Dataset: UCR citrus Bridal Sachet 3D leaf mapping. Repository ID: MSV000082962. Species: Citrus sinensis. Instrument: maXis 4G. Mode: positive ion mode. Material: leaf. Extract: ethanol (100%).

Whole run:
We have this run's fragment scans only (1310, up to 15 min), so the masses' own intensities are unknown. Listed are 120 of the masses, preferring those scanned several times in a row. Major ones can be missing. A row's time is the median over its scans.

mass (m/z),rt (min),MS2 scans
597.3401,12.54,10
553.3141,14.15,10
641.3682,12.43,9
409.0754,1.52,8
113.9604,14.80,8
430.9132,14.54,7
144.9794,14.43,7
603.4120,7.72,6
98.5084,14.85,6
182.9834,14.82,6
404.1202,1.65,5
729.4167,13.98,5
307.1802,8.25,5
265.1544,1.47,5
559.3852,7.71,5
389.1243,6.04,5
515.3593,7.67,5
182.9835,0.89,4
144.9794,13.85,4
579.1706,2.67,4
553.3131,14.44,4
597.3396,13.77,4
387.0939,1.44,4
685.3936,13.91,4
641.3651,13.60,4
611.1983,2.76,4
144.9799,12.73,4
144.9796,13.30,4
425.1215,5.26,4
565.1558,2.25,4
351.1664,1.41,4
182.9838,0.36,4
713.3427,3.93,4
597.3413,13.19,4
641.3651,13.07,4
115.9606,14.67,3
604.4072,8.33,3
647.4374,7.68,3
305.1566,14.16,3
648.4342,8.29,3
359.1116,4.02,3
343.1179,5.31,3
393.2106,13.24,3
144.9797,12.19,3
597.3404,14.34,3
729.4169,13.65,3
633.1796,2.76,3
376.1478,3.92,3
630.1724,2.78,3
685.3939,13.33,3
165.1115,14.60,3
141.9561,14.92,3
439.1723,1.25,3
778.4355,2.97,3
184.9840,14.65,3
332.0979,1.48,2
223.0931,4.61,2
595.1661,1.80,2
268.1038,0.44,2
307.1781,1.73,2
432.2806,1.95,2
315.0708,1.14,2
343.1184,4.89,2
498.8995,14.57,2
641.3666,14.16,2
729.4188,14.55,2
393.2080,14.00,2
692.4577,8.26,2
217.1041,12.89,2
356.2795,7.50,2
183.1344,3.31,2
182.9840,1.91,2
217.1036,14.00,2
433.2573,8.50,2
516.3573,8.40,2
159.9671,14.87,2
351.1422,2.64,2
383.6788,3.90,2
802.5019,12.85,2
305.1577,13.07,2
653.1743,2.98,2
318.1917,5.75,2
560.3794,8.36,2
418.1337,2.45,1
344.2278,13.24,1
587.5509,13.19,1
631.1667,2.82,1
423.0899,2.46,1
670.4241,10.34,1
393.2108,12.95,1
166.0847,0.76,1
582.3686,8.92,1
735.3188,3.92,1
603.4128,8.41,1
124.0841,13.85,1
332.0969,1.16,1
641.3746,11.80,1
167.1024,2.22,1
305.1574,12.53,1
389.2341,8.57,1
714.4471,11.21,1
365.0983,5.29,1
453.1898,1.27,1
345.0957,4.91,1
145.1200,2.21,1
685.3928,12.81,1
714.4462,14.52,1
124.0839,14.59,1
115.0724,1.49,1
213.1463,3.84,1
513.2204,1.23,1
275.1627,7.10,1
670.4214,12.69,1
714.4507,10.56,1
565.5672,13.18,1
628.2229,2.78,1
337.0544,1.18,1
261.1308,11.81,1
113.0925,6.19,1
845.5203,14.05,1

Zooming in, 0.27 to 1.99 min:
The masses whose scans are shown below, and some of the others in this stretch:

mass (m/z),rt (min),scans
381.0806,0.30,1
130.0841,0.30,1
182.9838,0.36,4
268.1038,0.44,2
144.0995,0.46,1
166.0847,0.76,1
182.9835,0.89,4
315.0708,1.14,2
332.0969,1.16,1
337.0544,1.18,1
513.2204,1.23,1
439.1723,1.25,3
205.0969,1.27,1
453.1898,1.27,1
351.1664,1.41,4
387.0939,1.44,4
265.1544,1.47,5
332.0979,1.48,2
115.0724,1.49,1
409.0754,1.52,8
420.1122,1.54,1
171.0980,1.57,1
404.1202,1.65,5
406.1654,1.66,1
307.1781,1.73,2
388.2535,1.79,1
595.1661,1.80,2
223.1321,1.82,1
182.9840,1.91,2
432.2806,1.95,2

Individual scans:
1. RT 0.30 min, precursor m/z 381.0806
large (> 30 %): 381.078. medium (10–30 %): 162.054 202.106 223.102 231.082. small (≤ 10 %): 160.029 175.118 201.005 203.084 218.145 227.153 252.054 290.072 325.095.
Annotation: Ion formula probably C12H22KO11+. This ion alone may not settle the call.

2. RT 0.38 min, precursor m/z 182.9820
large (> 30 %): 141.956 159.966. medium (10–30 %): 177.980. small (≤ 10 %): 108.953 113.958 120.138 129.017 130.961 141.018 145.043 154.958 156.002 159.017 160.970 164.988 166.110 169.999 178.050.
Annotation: Reads as inorganic or metal-containing ion.

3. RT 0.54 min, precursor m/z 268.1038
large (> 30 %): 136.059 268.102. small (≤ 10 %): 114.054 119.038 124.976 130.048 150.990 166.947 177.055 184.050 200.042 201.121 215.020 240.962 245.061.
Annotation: Ion formula probably C10H14N5O4+. Likely class: Purine nucleosides.
Possible structures for C10H13N5O4 [M+H]+ (probability): Adenosine, Nc1ncnc2c1ncn2C1OC(CO)C(O)C1O 22%; none of these 78%
Peaks: m/z 114.054 C5H8NO2+; m/z 130.048 C5H8NO3+; m/z 200.042 C5H6N5O4+ (C5H8 lost); m/z 268.102 C10H14N5O4+ (precursor)

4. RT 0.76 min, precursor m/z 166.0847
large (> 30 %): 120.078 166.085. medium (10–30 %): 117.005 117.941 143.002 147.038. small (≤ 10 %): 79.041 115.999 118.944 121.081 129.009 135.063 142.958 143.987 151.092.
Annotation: Ion formula probably C9H12NO2+. A better scan would help confirm this.

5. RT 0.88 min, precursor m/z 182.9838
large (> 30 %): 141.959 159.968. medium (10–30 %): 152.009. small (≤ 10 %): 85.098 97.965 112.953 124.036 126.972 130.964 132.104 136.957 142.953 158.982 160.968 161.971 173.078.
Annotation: Reads as inorganic or metal-containing ion.

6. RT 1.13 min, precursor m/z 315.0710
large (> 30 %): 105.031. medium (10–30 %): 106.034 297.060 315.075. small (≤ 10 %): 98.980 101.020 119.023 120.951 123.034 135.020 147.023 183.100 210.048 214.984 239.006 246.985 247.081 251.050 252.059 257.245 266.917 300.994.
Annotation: Ion formula C13H15O9+; adduct and structure open. A better scan would help confirm this. Much of the strong signal is not assigned to this ion.

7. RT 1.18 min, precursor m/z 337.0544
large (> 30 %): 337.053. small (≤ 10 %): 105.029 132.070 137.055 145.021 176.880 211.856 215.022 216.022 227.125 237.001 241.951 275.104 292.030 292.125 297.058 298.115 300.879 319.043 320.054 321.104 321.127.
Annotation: Ion formula C13H14NaO9+; adduct and structure open. This ion alone may not settle the call.

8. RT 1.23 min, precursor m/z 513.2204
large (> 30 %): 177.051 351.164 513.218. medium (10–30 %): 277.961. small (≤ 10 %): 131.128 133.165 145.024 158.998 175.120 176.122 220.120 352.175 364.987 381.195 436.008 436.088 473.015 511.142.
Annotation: Neutral losses: C6H10O5 to 351.164. By mass alone: 131.128 C5H15N4+. No confident formula. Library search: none.

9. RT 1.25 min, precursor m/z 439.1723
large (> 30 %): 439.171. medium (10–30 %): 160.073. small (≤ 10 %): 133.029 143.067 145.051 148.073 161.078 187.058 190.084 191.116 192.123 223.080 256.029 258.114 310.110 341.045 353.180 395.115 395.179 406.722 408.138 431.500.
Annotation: Likely formula C20H26N2O9 ([M+H]+, ion C20H27N2O9+). A better scan would help confirm this.
Possible structures for C20H26N2O9 [M+H]+ (probability): CNCCc1c[nH]c2ccc(OC3OC(COC(=O)CC(=O)O)C(O)C(O)C3O)cc12 (in silico) 16%; none of these 84%
Peaks: m/z 133.029 C8H5O2+; m/z 145.051 C6H9O4+; m/z 187.058 C8H11O5+; m/z 190.084 C11H12NO2+; m/z 191.116 C11H15N2O+; m/z 192.123 C8H18NO4+; m/z 223.080 C8H15O7+; m/z 310.110 C11H20NO9+; m/z 395.179 C19H27N2O7+ (CO2 lost)

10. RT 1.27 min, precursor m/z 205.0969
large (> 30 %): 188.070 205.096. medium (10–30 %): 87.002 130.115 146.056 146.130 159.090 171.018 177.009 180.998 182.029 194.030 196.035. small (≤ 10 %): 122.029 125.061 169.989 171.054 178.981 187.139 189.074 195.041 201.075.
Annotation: Likely formula C11H12N2O2 ([M+H]+, ion C11H13N2O2+).

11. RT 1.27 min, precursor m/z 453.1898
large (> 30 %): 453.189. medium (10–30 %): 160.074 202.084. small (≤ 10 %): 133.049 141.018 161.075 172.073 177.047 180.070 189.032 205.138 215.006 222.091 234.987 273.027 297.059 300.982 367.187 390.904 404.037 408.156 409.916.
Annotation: Likely formula C21H28N2O9 ([M+H]+, ion C21H29N2O9+). A better scan would help confirm this.
Possible structures for C21H28N2O9 [M+H]+ (probability): CN(C)CCc1c[nH]c2ccc(OC3OC(COC(=O)CC(=O)O)C(O)C(O)C3O)cc12 (in silico) 10%; CN(C)CCc1c[nH]c2cccc(OC3OC(COC(=O)CC(=O)O)C(O)C(O)C3O)c12 (in silico) 5%; none of these 85%
Peaks: m/z 133.049 C5H9O4+; m/z 141.018 C6H5O4+; m/z 160.074 C10H10NO+; m/z 202.084 C12H12NO2+; m/z 222.091 C15H12NO+; m/z 297.059 C13H13O8+; m/z 367.187 C18H27N2O6+ (C3H2O3 lost); m/z 453.189 C21H29N2O9+ (precursor)

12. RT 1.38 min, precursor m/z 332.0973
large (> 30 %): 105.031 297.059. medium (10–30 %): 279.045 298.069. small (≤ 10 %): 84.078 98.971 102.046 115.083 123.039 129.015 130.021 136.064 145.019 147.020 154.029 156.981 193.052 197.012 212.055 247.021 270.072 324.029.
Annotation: Ion formula C13H18NO9+; adduct and structure open. A better scan would help confirm this. Much of the strong signal is not assigned to this ion.

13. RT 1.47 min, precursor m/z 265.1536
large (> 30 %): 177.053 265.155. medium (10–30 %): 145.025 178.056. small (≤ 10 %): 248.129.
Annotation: Likely Feruloylputrescine, COc1cc(C=CC(=O)NCCCCN)ccc1O (C14H20N2O3, [M+H]+). A better scan would help confirm this.
Possible structures for C14H20N2O3 [M+H]+ (probability): Feruloylputrescine, COc1cc(C=CC(=O)NCCCCN)ccc1O 72%; COc1ccc(C=CC(=O)NCCCCN)cc1O 6%; none of these 22%
Peaks: m/z 177.053 C10H9O3+ feruloyl acylium; m/z 248.129 C14H18NO3+ (NH3 lost); m/z 265.155 C14H21N2O3+ (precursor)

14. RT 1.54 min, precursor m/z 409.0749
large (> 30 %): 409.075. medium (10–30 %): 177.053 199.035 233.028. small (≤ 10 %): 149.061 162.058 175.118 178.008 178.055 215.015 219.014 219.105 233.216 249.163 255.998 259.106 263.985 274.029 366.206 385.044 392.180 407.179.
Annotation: Likely O-Feruloylgalactaric acid, COc1cc(C=CC(=O)OC(C(=O)O)C(O)C(O)C(O)C(=O)O)ccc1O (C16H18O11, [M+Na]+). Likely class: Organooxygen compounds. A better scan would help confirm this.
Possible structures for C16H18O11 [M+Na]+ (probability): O-Feruloylgalactaric acid, COc1cc(C=CC(=O)OC(C(=O)O)C(O)C(O)C(O)C(=O)O)ccc1O 80%; none of these 20%
Peaks: m/z 149.061 C9H9O2+; m/z 199.035 C10H8NaO3+; m/z 215.015 C6H8NaO7+; m/z 219.014 C7H7O8+; m/z 409.075 C16H18NaO11+ (precursor)

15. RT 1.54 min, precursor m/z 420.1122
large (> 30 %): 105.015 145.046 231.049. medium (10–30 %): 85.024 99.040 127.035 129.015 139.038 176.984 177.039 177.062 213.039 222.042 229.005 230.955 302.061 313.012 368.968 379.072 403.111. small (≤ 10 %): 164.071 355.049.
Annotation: Ion formula probably C16H22NO12+. A better scan would help confirm this. Much of the strong signal is not assigned to this ion.

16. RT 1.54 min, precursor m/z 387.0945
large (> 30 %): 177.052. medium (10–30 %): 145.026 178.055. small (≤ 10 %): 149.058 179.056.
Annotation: Comes out with scan 14, and the two masses fit one molecule, C16H18O11, as [M+Na]+ there and [M+H]+ here. So this ion is probably C16H19O11+.
Possible structures for C16H18O11 [M+H]+ (probability): O-Feruloylgalactaric acid, COc1cc(C=CC(=O)OC(C(=O)O)C(O)C(O)C(O)C(=O)O)ccc1O 26%; none of these 74%
Peaks: m/z 149.058 C9H9O2+; m/z 177.052 C10H9O3+

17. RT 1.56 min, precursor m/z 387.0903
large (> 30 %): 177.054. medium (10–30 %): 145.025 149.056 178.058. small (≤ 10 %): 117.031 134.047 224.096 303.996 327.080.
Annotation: Comes out with scan 14, and the two masses fit one molecule, C16H18O11, as [M+Na]+ there and [M+H]+ here. That would make the ion C16H19O11+.
Possible structures for C16H18O11 [M+H]+ (probability): O-Feruloylgalactaric acid, COc1cc(C=CC(=O)OC(C(=O)O)C(O)C(O)C(O)C(=O)O)ccc1O 26%; none of these 74%
Peaks: m/z 177.054 C10H9O3+

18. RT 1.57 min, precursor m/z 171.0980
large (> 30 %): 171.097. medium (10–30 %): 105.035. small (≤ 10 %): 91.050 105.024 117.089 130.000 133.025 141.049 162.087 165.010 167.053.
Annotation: Ion formula probably C7H16NaO3+. This ion alone may not settle the call.

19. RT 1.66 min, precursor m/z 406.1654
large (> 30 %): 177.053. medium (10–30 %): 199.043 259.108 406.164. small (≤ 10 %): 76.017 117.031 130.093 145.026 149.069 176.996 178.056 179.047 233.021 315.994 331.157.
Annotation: Ion formula probably C24H24NO5+. A better scan would help confirm this.
Peaks: m/z 177.053 C10H9O3+; m/z 179.047 C13H7O+; m/z 406.164 C24H24NO5+ (precursor)

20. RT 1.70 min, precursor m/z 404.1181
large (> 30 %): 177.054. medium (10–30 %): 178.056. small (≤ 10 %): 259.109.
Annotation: Likely O-Feruloylgalactaric acid, COc1cc(C=CC(=O)OC(C(=O)O)C(O)C(O)C(O)C(=O)O)ccc1O (C16H18O11, [M+NH4]+).
Possible structures for C16H18O11 [M+NH4]+ (probability): O-Feruloylgalactaric acid, COc1cc(C=CC(=O)OC(C(=O)O)C(O)C(O)C(O)C(=O)O)ccc1O 79%; none of these 21%
Peaks: m/z 177.054 C10H9O3+ feruloyl acylium

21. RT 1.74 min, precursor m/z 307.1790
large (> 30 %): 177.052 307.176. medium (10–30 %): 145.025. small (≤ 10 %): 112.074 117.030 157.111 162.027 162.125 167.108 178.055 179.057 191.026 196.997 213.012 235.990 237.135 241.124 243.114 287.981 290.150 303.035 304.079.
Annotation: Ion formula C15H23N4O3+; adduct and structure open. A better scan would help confirm this.

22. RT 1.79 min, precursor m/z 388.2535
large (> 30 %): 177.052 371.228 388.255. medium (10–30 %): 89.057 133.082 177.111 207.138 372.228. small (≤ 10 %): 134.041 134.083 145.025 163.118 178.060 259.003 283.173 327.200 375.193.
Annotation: Likely Octaethylene glycol, OCCOCCOCCOCCOCCOCCOCCOCCO (C16H34O9, [M+NH4]+). A better scan would help confirm this.
Possible structures for C16H34O9 [M+NH4]+ (probability): Octaethylene glycol, OCCOCCOCCOCCOCCOCCOCCOCCO 85%; none of these 15%
Peaks: m/z 177.052 C10H9O3+; m/z 177.111 C8H17O4+; m/z 207.138 C13H19O2+; m/z 283.173 C12H27O7+; m/z 327.200 C14H31O8+ (C2H7NO lost); m/z 371.228 C16H35O9+ (NH3 lost); m/z 388.255 C16H38NO9+ (precursor)

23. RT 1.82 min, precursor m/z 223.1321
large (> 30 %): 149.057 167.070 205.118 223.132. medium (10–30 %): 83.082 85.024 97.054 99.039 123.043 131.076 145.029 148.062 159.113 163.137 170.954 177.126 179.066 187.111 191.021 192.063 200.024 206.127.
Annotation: Ion formula probably C13H19O3+. Much of the strong signal is not assigned to this ion.

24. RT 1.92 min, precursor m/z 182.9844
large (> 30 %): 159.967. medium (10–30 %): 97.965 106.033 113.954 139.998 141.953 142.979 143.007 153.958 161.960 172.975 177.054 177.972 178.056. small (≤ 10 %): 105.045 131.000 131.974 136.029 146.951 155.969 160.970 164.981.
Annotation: Reads as inorganic or metal-containing ion. A better scan would help confirm this.

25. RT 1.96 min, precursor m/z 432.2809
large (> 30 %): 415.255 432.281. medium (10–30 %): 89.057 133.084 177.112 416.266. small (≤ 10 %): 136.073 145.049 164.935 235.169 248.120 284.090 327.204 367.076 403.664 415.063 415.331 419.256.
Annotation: Likely Nonaethylene glycol, OCCOCCOCCOCCOCCOCCOCCOCCOCCO (C18H38O10, [M+NH4]+). A better scan would help confirm this.
Possible structures for C18H38O10 [M+NH4]+ (probability): Nonaethylene glycol, OCCOCCOCCOCCOCCOCCOCCOCCOCCO 81%; none of these 19%
Peaks: m/z 145.049 C6H9O4+; m/z 177.112 C8H17O4+; m/z 235.169 C15H23O2+; m/z 415.255 C18H39O10+ (NH3 lost); m/z 432.281 C18H42NO10+ (precursor)

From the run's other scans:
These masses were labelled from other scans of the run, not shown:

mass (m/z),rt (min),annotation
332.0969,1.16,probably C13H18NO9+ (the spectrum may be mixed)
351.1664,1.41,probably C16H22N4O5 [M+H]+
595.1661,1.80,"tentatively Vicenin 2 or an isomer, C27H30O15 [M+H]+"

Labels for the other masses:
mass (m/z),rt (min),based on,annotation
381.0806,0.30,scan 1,tentatively C12H22KO11+
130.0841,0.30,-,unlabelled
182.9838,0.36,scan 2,probably an inorganic or metal-containing ion
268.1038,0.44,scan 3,tentatively C10H14N5O4+
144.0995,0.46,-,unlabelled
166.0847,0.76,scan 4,tentatively C9H12NO2+
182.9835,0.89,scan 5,probably an inorganic or metal-containing ion
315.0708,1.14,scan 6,probably C13H15O9+ (the spectrum may be mixed)
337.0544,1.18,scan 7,probably C13H14NaO9+
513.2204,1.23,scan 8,unlabelled
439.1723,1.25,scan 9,probably C20H26N2O9 [M+H]+
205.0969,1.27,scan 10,probably C11H12N2O2 [M+H]+
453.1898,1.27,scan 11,probably C21H28N2O9 [M+H]+
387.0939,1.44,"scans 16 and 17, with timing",probably [M+H]+ of the molecule that gives 409.0754 (likely O-Feruloylgalactaric acid)
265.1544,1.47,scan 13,"likely Feruloylputrescine, C14H20N2O3 [M+H]+"
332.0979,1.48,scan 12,probably C13H18NO9+ (the spectrum may be mixed)
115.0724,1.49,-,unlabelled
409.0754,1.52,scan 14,"likely O-Feruloylgalactaric acid, C16H18O11 [M+Na]+"
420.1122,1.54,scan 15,tentatively C16H22NO12+ (the spectrum may be mixed)
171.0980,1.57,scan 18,tentatively C7H16NaO3+
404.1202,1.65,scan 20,"likely O-Feruloylgalactaric acid, C16H18O11 [M+NH4]+"
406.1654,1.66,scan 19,tentatively C24H24NO5+
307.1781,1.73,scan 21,probably C15H23N4O3+
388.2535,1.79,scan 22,"likely Octaethylene glycol, C16H34O9 [M+NH4]+, usually a lab contaminant"
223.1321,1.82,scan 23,tentatively C13H19O3+ (the spectrum may be mixed)
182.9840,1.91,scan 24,probably an inorganic or metal-containing ion
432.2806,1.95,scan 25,"likely Nonaethylene glycol, C18H38O10 [M+NH4]+, usually a lab contaminant"

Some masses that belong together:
- At 1.52 min, 2 masses probably come from one molecule, likely O-Feruloylgalactaric acid (C16H18O11): 409.0754 [M+Na]+ and 387.0939 [M+H]+.